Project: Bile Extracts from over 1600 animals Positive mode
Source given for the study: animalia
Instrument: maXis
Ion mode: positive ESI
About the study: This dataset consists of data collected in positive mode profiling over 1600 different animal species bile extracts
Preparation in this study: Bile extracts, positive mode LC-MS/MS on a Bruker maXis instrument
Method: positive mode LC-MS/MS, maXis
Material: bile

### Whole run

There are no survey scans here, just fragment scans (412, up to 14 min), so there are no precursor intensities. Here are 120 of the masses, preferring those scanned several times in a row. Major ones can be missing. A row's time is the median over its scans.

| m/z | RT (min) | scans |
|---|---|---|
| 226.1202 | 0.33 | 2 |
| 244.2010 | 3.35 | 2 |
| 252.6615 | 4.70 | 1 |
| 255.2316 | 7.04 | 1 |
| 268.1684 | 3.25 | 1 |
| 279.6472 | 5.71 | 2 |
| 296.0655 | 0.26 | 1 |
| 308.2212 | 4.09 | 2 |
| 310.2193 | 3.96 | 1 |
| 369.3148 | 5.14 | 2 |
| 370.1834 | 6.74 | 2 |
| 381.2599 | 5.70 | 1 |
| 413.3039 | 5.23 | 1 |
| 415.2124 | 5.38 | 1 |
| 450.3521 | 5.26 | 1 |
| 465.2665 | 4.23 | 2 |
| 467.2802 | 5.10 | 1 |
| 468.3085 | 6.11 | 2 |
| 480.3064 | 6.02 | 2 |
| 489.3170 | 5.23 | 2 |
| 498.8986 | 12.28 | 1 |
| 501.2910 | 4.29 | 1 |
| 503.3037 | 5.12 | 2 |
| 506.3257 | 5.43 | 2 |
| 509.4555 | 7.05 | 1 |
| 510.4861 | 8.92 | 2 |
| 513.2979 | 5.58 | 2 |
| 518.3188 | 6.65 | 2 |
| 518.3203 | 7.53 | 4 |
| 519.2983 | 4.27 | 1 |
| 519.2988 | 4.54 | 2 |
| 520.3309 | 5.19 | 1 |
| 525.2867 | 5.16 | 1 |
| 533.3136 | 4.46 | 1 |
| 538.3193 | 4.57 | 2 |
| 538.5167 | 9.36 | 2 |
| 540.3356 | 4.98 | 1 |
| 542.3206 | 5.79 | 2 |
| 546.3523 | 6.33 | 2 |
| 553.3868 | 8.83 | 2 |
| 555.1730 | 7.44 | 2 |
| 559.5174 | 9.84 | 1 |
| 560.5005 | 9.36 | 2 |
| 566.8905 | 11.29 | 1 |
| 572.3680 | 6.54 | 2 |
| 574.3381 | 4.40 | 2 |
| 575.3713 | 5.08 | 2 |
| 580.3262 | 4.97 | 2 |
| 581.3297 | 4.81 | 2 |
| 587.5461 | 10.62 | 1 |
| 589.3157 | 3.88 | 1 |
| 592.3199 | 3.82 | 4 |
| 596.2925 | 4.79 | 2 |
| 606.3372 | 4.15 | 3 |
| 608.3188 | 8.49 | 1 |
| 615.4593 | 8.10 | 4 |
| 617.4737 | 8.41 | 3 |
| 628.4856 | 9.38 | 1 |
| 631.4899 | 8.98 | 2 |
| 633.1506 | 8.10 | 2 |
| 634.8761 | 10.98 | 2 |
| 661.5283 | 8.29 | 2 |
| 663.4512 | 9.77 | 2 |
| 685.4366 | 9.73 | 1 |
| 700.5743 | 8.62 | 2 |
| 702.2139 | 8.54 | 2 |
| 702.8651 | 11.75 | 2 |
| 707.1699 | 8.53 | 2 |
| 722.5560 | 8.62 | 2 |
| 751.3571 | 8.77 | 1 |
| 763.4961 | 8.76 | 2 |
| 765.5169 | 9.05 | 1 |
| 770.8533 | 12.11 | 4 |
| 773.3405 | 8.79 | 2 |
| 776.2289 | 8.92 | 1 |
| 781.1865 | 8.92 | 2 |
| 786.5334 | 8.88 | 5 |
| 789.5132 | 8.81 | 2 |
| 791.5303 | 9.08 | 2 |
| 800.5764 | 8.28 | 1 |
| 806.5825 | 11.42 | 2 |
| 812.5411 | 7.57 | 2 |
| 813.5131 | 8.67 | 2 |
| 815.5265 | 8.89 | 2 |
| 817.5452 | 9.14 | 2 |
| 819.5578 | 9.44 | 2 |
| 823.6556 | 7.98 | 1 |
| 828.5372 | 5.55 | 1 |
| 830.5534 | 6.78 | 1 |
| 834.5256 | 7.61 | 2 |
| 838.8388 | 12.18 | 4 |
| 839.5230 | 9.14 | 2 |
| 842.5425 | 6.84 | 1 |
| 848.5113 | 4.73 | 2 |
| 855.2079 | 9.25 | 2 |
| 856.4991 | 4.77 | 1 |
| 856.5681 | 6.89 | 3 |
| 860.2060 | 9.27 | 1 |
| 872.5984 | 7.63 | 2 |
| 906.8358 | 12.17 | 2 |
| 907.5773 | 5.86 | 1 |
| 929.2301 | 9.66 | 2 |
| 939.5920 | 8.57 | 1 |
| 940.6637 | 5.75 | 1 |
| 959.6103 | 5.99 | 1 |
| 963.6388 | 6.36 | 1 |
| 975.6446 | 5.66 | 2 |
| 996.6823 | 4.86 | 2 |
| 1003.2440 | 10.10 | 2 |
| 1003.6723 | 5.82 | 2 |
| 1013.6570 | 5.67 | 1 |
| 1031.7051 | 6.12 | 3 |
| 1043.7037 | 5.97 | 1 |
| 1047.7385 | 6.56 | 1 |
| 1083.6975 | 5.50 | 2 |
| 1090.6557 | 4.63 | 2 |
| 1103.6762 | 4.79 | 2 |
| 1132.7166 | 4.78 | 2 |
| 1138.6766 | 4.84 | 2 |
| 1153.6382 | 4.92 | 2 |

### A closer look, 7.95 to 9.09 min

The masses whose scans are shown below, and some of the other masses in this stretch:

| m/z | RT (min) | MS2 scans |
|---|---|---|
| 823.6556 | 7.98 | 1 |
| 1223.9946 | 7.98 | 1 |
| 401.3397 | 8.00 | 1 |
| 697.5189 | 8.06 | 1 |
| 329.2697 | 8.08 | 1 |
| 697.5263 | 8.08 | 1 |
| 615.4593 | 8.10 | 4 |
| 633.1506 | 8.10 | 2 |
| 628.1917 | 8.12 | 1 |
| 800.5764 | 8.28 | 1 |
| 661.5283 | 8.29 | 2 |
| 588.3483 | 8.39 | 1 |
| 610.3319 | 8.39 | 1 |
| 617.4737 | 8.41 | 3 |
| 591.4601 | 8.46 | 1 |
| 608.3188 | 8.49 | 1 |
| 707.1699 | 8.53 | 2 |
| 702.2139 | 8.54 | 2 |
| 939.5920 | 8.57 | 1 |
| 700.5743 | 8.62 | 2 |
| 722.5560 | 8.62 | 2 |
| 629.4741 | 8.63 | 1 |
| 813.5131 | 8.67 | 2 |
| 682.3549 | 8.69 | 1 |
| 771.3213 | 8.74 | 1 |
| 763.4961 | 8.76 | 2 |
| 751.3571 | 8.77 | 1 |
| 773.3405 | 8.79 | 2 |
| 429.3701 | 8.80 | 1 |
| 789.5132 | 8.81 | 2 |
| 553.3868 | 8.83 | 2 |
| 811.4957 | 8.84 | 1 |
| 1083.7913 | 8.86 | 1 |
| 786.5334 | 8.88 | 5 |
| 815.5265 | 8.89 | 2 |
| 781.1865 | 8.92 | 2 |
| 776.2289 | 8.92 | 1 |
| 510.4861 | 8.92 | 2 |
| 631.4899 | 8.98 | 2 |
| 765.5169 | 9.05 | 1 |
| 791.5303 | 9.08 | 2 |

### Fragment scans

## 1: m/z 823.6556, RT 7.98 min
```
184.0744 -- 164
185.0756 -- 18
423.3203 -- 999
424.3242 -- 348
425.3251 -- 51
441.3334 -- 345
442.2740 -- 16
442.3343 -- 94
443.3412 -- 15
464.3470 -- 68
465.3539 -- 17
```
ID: Ion formula C54H88NaO4+; adduct and structure open. Estimated probability 0.94. Class: Steroids and steroid derivatives.
Assigned peaks:
  423.3203 C27H44NaO2+

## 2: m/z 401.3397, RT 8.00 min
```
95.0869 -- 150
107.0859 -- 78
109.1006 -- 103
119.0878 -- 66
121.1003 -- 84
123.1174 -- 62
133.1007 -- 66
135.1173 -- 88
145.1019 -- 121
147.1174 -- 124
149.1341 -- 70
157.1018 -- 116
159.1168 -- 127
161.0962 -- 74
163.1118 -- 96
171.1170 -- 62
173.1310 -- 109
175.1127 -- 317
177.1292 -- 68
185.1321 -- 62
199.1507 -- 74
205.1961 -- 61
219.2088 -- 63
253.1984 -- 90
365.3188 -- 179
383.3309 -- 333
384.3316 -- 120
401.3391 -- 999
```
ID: Ion C27H45O2+, likely [M+H]+ of C27H44O2; structure open. Estimated probability 0.91. Class: Steroids and steroid derivatives.
Assigned peaks:
  401.3391 C27H45O2+ precursor
  383.3309 C27H43O+ (H2O lost)
  365.3188 C27H41+ (2 H2O lost)
  219.2088 C16H27+
  205.1961 C15H25+
  185.1321 C14H17+
  175.1127 C12H15O+
  173.1310 C13H17+
  171.1170 C13H15+
  163.1118 C11H15O+
  161.0962 C11H13O+
  159.1168 C12H15+
  157.1018 C12H13+
  147.1174 C11H15+
  145.1019 C11H13+
  135.1173 C10H15+
  133.1007 C10H13+
  123.1174 C9H15+
  121.1003 C9H13+
  109.1006 C8H13+
  107.0859 C8H11+
  95.0869 C7H11+
Ranked candidates for C27H44O2 [M+H]+:
  7-Oxocholesterol, CC(C)CCCC(C)C1CCC2C3C(=O)C=C4CC(O)CCC4(C)C3CCC12C 0.36
  Cholesta-5,7-diene-1,3-diol, CC(C)CCCC(C)C1CCC2C3=CC=C4CC(O)CC(O)C4(C)C3CCC21C 0.12
  5.alpha.Cholest-7-ene-3.beta.ol-6-one, CC(C)CCCC(C)C1CCC2C3=CC(=O)C4CC(O)CCC4(C)C3CCC21C 0.09
  CC(C)CCCC(C)C1CCC2C3CCC45OC4C(=O)CCC5(C)C3CCC12C 0.07
  CCCCCCCCC1CCC2C3C(=O)C=C4CC(O)CCC4(C)C3CCC12C 0.05
  other 0.31

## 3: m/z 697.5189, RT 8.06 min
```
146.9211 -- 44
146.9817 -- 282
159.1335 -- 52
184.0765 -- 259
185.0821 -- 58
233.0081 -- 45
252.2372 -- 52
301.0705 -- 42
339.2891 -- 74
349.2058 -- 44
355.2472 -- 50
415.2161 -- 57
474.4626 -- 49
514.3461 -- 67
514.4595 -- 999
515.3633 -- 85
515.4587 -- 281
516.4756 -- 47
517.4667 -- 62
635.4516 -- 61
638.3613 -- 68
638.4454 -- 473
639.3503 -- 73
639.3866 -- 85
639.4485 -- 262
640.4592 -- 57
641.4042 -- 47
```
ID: Ion C37H75N2NaO6P+, likely [M+Na]+ of C37H75N2O6P; structure open. Estimated probability 0.95.
Assigned peaks:
  639.4485 C33H65N2NaO6P+ (C4H10 lost)
  638.4454 C34H66NNaO6P+ (C3H9N lost)
  517.4667 C31H62N2NaO2+
  515.3633 C27H52N2O5P+
  146.9817 C2H5NaO4P+

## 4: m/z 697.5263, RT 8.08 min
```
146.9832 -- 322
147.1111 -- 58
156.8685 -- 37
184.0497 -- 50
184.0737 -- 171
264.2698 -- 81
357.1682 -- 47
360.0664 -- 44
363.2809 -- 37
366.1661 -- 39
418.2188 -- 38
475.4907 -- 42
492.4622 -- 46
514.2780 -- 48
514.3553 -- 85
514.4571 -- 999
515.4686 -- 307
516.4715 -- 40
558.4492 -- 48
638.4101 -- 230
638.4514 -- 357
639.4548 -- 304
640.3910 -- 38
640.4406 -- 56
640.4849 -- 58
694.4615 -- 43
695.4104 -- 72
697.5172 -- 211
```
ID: Ion C37H75N2NaO6P+, likely [M+Na]+ of C37H75N2O6P; structure open. Estimated probability 0.94.
Assigned peaks:
  697.5172 C37H75N2NaO6P+ precursor
  638.4514 C34H66NNaO6P+ (C3H9N lost)
  264.2698 C18H34N+
  147.1111 C6H15N2O2+
  146.9832 C4H4O4P+

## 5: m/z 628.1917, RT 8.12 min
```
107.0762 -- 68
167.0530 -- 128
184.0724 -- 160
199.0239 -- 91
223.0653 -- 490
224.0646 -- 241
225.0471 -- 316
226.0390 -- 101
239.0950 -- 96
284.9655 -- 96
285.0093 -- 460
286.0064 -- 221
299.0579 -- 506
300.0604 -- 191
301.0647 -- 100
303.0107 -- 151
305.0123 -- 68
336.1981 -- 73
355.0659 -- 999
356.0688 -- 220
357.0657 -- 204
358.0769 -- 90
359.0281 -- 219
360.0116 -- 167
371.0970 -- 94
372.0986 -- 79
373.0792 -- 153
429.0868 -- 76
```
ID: Reads as siloxane background ion. Estimated probability 0.95.

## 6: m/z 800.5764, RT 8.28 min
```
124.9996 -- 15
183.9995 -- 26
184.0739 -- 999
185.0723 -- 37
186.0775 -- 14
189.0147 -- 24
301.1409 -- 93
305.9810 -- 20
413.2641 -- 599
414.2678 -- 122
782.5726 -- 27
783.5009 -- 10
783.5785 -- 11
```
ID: Ion C44H83NO9P+, likely [M+H]+ of C44H82NO9P; structure open. Estimated probability 0.90. Class: Glycerophospholipids.

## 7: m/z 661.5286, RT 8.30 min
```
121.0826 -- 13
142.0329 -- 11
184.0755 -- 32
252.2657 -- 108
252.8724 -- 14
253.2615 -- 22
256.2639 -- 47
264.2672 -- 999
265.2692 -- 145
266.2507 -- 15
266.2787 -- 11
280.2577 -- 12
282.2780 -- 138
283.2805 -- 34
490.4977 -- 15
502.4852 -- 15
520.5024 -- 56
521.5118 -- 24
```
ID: Tentatively the lipid PE-Cer 34:1;O2 (C36H73N2O6P, [M+H]+). Estimated probability 0.60.
Assigned peaks:
  282.2780 C18H36NO+
  264.2672 C18H34N+
  256.2639 C16H34NO+
  252.2657 C17H34N+

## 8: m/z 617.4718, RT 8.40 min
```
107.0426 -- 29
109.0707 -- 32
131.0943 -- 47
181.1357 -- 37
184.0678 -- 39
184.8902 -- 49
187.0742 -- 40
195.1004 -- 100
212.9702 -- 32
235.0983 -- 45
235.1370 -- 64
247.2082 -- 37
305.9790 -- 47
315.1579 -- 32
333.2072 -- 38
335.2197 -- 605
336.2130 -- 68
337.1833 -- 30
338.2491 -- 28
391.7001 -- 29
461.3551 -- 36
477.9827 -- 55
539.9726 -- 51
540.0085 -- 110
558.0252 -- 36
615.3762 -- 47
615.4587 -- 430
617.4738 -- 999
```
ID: Ion C36H66NaO6+, likely [M+Na]+ of C36H66O6; structure open. Estimated probability 0.83. Class: Fatty Acyls. This scan alone may not settle the call.
Assigned peaks:
  617.4738 C36H66NaO6+ precursor
  461.3551 C27H50NaO4+
  333.2072 C20H29O4+
  235.0983 C13H15O4+

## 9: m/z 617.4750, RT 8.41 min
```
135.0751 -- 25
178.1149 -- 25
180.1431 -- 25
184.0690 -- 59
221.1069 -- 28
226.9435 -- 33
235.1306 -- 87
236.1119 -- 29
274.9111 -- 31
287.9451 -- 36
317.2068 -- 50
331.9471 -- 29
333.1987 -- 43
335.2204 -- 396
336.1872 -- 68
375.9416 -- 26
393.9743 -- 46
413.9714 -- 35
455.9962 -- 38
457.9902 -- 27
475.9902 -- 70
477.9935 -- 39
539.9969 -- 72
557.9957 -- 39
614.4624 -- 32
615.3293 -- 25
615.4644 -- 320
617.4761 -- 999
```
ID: Ion formula C36H66NaO6+; adduct and structure open. This scan alone may not settle the call.

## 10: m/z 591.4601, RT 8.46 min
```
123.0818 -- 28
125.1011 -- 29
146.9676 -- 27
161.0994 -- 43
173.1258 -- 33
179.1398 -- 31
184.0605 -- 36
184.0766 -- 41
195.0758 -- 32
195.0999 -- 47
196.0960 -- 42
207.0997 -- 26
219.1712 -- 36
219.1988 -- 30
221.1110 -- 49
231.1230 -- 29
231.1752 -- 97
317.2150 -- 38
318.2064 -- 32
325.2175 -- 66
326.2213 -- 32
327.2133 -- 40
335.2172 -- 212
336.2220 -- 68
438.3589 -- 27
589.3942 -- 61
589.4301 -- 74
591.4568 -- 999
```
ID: Best ion formula, uncertain: C36H63O6+. This scan alone may not settle the call.

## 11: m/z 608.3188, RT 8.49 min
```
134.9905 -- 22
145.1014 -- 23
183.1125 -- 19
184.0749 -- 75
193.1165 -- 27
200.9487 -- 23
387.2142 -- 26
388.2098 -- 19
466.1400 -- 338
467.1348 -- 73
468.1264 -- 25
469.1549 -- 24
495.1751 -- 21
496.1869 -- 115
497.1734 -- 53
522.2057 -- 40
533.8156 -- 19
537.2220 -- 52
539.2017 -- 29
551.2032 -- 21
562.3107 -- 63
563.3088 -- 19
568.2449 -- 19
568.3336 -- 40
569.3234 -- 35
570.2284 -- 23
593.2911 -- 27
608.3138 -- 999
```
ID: Mass differences fit CH2O2 to 562.3107. Small ions: 145.1014 C11H13+.

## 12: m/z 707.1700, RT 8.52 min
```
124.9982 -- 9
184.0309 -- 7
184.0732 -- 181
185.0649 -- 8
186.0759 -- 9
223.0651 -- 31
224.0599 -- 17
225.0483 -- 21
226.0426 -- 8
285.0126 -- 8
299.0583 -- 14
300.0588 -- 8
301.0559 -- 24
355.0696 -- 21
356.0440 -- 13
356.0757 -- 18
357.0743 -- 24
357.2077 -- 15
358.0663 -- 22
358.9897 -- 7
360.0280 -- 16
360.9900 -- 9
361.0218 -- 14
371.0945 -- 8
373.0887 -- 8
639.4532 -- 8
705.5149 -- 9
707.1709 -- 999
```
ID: Reads as siloxane background ion. This scan alone may not settle the call. Estimated probability 0.93.

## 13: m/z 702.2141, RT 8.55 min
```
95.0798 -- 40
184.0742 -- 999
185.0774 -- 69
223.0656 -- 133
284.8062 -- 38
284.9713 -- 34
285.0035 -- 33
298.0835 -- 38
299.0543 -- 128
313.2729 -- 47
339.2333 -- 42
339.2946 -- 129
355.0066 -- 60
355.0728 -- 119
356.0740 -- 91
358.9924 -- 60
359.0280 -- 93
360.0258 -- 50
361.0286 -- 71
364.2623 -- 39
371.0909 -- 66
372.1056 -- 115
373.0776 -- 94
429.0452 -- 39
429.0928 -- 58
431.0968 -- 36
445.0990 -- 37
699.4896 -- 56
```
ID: Reads as siloxane background ion. This scan alone may not settle the call. Estimated probability 0.93.

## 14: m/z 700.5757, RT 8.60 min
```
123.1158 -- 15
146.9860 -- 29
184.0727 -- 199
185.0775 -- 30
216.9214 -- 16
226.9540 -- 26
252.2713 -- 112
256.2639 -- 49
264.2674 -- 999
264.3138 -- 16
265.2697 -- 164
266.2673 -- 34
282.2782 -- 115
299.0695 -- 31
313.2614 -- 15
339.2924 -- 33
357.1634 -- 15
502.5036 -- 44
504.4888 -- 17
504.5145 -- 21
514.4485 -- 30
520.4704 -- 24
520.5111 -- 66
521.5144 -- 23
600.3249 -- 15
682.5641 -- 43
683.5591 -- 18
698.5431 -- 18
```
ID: C40H77NO8, [M+H]+: HexCer 18:1;O2/16:0 or an isomer (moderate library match). Compound class: hexosylceramide.
Assigned peaks:
  520.5111 C34H66NO2+
  504.5145 C34H66NO+
  282.2782 C18H36NO+
  264.2674 C18H34N+

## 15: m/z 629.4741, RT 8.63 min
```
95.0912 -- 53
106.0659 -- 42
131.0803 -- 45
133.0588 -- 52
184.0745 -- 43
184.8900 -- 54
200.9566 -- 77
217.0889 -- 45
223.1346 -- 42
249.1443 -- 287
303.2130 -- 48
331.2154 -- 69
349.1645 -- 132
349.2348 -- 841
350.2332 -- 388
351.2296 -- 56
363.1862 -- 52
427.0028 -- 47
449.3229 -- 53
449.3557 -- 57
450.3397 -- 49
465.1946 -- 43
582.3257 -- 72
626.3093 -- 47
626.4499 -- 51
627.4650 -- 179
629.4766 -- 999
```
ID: Best ion formula, uncertain: C37H66NaO6+. This ion alone may not settle the call. Estimated probability 0.70.
Assigned peaks:
  629.4766 C37H66NaO6+ precursor
  449.3557 C26H50NaO4+
  349.1645 C17H26NaO6+
  303.2130 C23H27+
  249.1443 C13H22NaO3+
  223.1346 C13H19O3+

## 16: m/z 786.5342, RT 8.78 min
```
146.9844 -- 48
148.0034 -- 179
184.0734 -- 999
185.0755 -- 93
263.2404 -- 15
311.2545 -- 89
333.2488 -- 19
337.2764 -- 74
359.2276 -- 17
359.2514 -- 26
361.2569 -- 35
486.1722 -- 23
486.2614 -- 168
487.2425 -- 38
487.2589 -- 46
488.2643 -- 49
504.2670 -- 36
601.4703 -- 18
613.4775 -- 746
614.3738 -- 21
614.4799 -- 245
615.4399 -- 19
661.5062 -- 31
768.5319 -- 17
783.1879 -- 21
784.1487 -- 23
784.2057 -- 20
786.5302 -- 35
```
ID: Tentatively the lipid PC 34:4;O2 (C42H76NO10P, [M+H]+). This scan alone may not settle the call. Estimated probability 0.70.
Assigned peaks:
  786.5302 C42H77NO10P+ precursor
  486.2614 C24H41NO7P+
  146.9844 C4H4O4P+

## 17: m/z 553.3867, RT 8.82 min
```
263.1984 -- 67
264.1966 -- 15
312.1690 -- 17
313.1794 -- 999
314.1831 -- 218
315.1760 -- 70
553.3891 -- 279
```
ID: Ion C30H58NaO5S+, likely [M+Na]+ of C30H58O5S; structure open. Estimated probability 0.71.
Assigned peaks:
  313.1794 C15H30NaO3S+
Ranked candidates for C30H58O5S [M+Na]+:
  Didodecyl 3,3'-sulphinylbispropionate, CCCCCCCCCCCCOC(=O)CC[S+]([O-])CCC(=O)OCCCCCCCCCCCC 0.37
  other 0.63

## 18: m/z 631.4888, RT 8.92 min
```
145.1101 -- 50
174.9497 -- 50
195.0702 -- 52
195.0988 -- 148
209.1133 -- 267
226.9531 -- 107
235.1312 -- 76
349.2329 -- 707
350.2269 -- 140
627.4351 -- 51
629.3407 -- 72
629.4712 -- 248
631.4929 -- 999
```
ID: Ion C37H68NaO6+, likely [M+Na]+ of C37H68O6; structure open. Estimated probability 0.91. Class: Glycerolipids. This scan alone may not settle the call.
Assigned peaks:
  631.4929 C37H68NaO6+ precursor
  349.2329 C19H34NaO4+
  209.1133 C10H18NaO3+
  195.0988 C9H16NaO3+

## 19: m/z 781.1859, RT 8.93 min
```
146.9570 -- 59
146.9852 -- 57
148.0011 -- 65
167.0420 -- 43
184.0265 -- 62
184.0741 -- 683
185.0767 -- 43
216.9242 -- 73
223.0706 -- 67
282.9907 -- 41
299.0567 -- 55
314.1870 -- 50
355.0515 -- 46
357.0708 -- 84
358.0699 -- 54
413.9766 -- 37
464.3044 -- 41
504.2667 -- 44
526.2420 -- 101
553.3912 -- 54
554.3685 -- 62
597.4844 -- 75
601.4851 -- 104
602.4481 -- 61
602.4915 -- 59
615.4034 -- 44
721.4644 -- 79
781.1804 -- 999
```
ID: Reads as siloxane background ion. This scan alone may not settle the call. Estimated probability 0.93.

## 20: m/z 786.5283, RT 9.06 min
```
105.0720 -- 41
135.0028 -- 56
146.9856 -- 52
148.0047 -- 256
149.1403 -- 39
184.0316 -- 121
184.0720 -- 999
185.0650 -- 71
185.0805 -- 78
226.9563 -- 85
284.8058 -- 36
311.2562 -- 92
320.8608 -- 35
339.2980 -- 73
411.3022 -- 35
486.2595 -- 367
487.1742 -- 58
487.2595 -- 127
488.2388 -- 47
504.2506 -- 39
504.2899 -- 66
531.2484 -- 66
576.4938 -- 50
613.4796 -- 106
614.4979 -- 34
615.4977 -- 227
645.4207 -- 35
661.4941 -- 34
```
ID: Best ion formula, uncertain: C42H77NO10P+. Estimated probability 0.57.
Assigned peaks:
  615.4977 C39H67O5+
  504.2899 C21H47NO10P+
  488.2388 C23H39NO8P+
  486.2595 C24H41NO7P+
  311.2562 C19H35O3+
  226.9563 C4H4O9P+
  185.0805 C9H13O4+
  185.0650 C5H13O7+

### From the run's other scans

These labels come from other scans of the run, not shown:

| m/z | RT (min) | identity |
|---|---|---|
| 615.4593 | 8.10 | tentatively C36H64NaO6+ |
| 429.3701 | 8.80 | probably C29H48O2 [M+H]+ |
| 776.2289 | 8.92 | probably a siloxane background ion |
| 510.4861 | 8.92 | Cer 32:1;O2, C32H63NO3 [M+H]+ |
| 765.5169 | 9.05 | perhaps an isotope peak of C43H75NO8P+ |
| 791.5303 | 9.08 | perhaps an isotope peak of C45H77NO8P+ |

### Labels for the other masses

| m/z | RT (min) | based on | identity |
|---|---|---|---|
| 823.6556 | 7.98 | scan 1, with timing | probably [2M+Na]+ of the molecule that gives 401.3397 (C27H44O2) |
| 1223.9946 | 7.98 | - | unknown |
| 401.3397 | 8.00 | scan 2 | probably C27H44O2 [M+H]+ |
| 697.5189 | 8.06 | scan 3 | probably C37H75N2O6P [M+Na]+ |
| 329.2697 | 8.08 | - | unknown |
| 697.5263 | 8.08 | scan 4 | probably C37H75N2O6P [M+Na]+ |
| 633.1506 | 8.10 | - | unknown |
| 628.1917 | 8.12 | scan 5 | probably a siloxane background ion |
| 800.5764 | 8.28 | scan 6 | probably C44H82NO9P [M+H]+ |
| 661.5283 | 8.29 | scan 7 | tentatively PE-Cer 34:1;O2, C36H73N2O6P [M+H]+ |
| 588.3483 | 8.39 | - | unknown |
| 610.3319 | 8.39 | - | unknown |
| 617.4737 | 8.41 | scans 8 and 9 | probably C36H66O6 [M+Na]+ |
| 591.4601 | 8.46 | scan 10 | tentatively C36H63O6+ |
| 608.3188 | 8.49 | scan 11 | unknown |
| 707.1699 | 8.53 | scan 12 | probably a siloxane background ion |
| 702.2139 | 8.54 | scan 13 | probably a siloxane background ion |
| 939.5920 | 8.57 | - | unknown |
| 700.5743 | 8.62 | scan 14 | tentatively HexCer 18:1;O2/16:0 or an isomer, C40H77NO8 [M+H]+ |
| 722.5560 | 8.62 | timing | probably [M+Na]+ of the molecule that gives 700.5743 (tentatively HexCer 18:1;O2/16:0 or an isomer) |
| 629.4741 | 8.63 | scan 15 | tentatively C37H66NaO6+ |
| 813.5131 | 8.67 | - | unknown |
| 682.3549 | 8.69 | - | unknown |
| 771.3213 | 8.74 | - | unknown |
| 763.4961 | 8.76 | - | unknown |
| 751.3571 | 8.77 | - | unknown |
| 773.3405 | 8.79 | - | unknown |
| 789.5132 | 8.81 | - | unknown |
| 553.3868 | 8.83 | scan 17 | probably C30H58O5S [M+Na]+ |
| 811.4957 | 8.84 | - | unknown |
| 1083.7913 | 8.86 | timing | probably [2M+Na]+ of the molecule that gives 553.3868 (C30H58O5S) |
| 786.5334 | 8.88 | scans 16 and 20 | tentatively PC 34:4;O2, C42H76NO10P [M+H]+ |
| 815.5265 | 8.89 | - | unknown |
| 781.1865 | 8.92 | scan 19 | probably a siloxane background ion |
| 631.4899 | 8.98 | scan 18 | probably C37H68O6 [M+Na]+ |

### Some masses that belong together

- At 8.00 min, 2 masses probably come from one molecule, C27H44O2: 401.3397 [M+H]+ and 823.6556 [2M+Na]+.
- At 8.62 min, 2 masses probably come from one molecule, tentatively HexCer 18:1;O2/16:0 or an isomer (C40H77NO8): 700.5743 [M+H]+ and 722.5560 [M+Na]+.
- At 8.83 min, 2 masses probably come from one molecule, C30H58O5S: 553.3868 [M+Na]+ and 1083.7913 [2M+Na]+.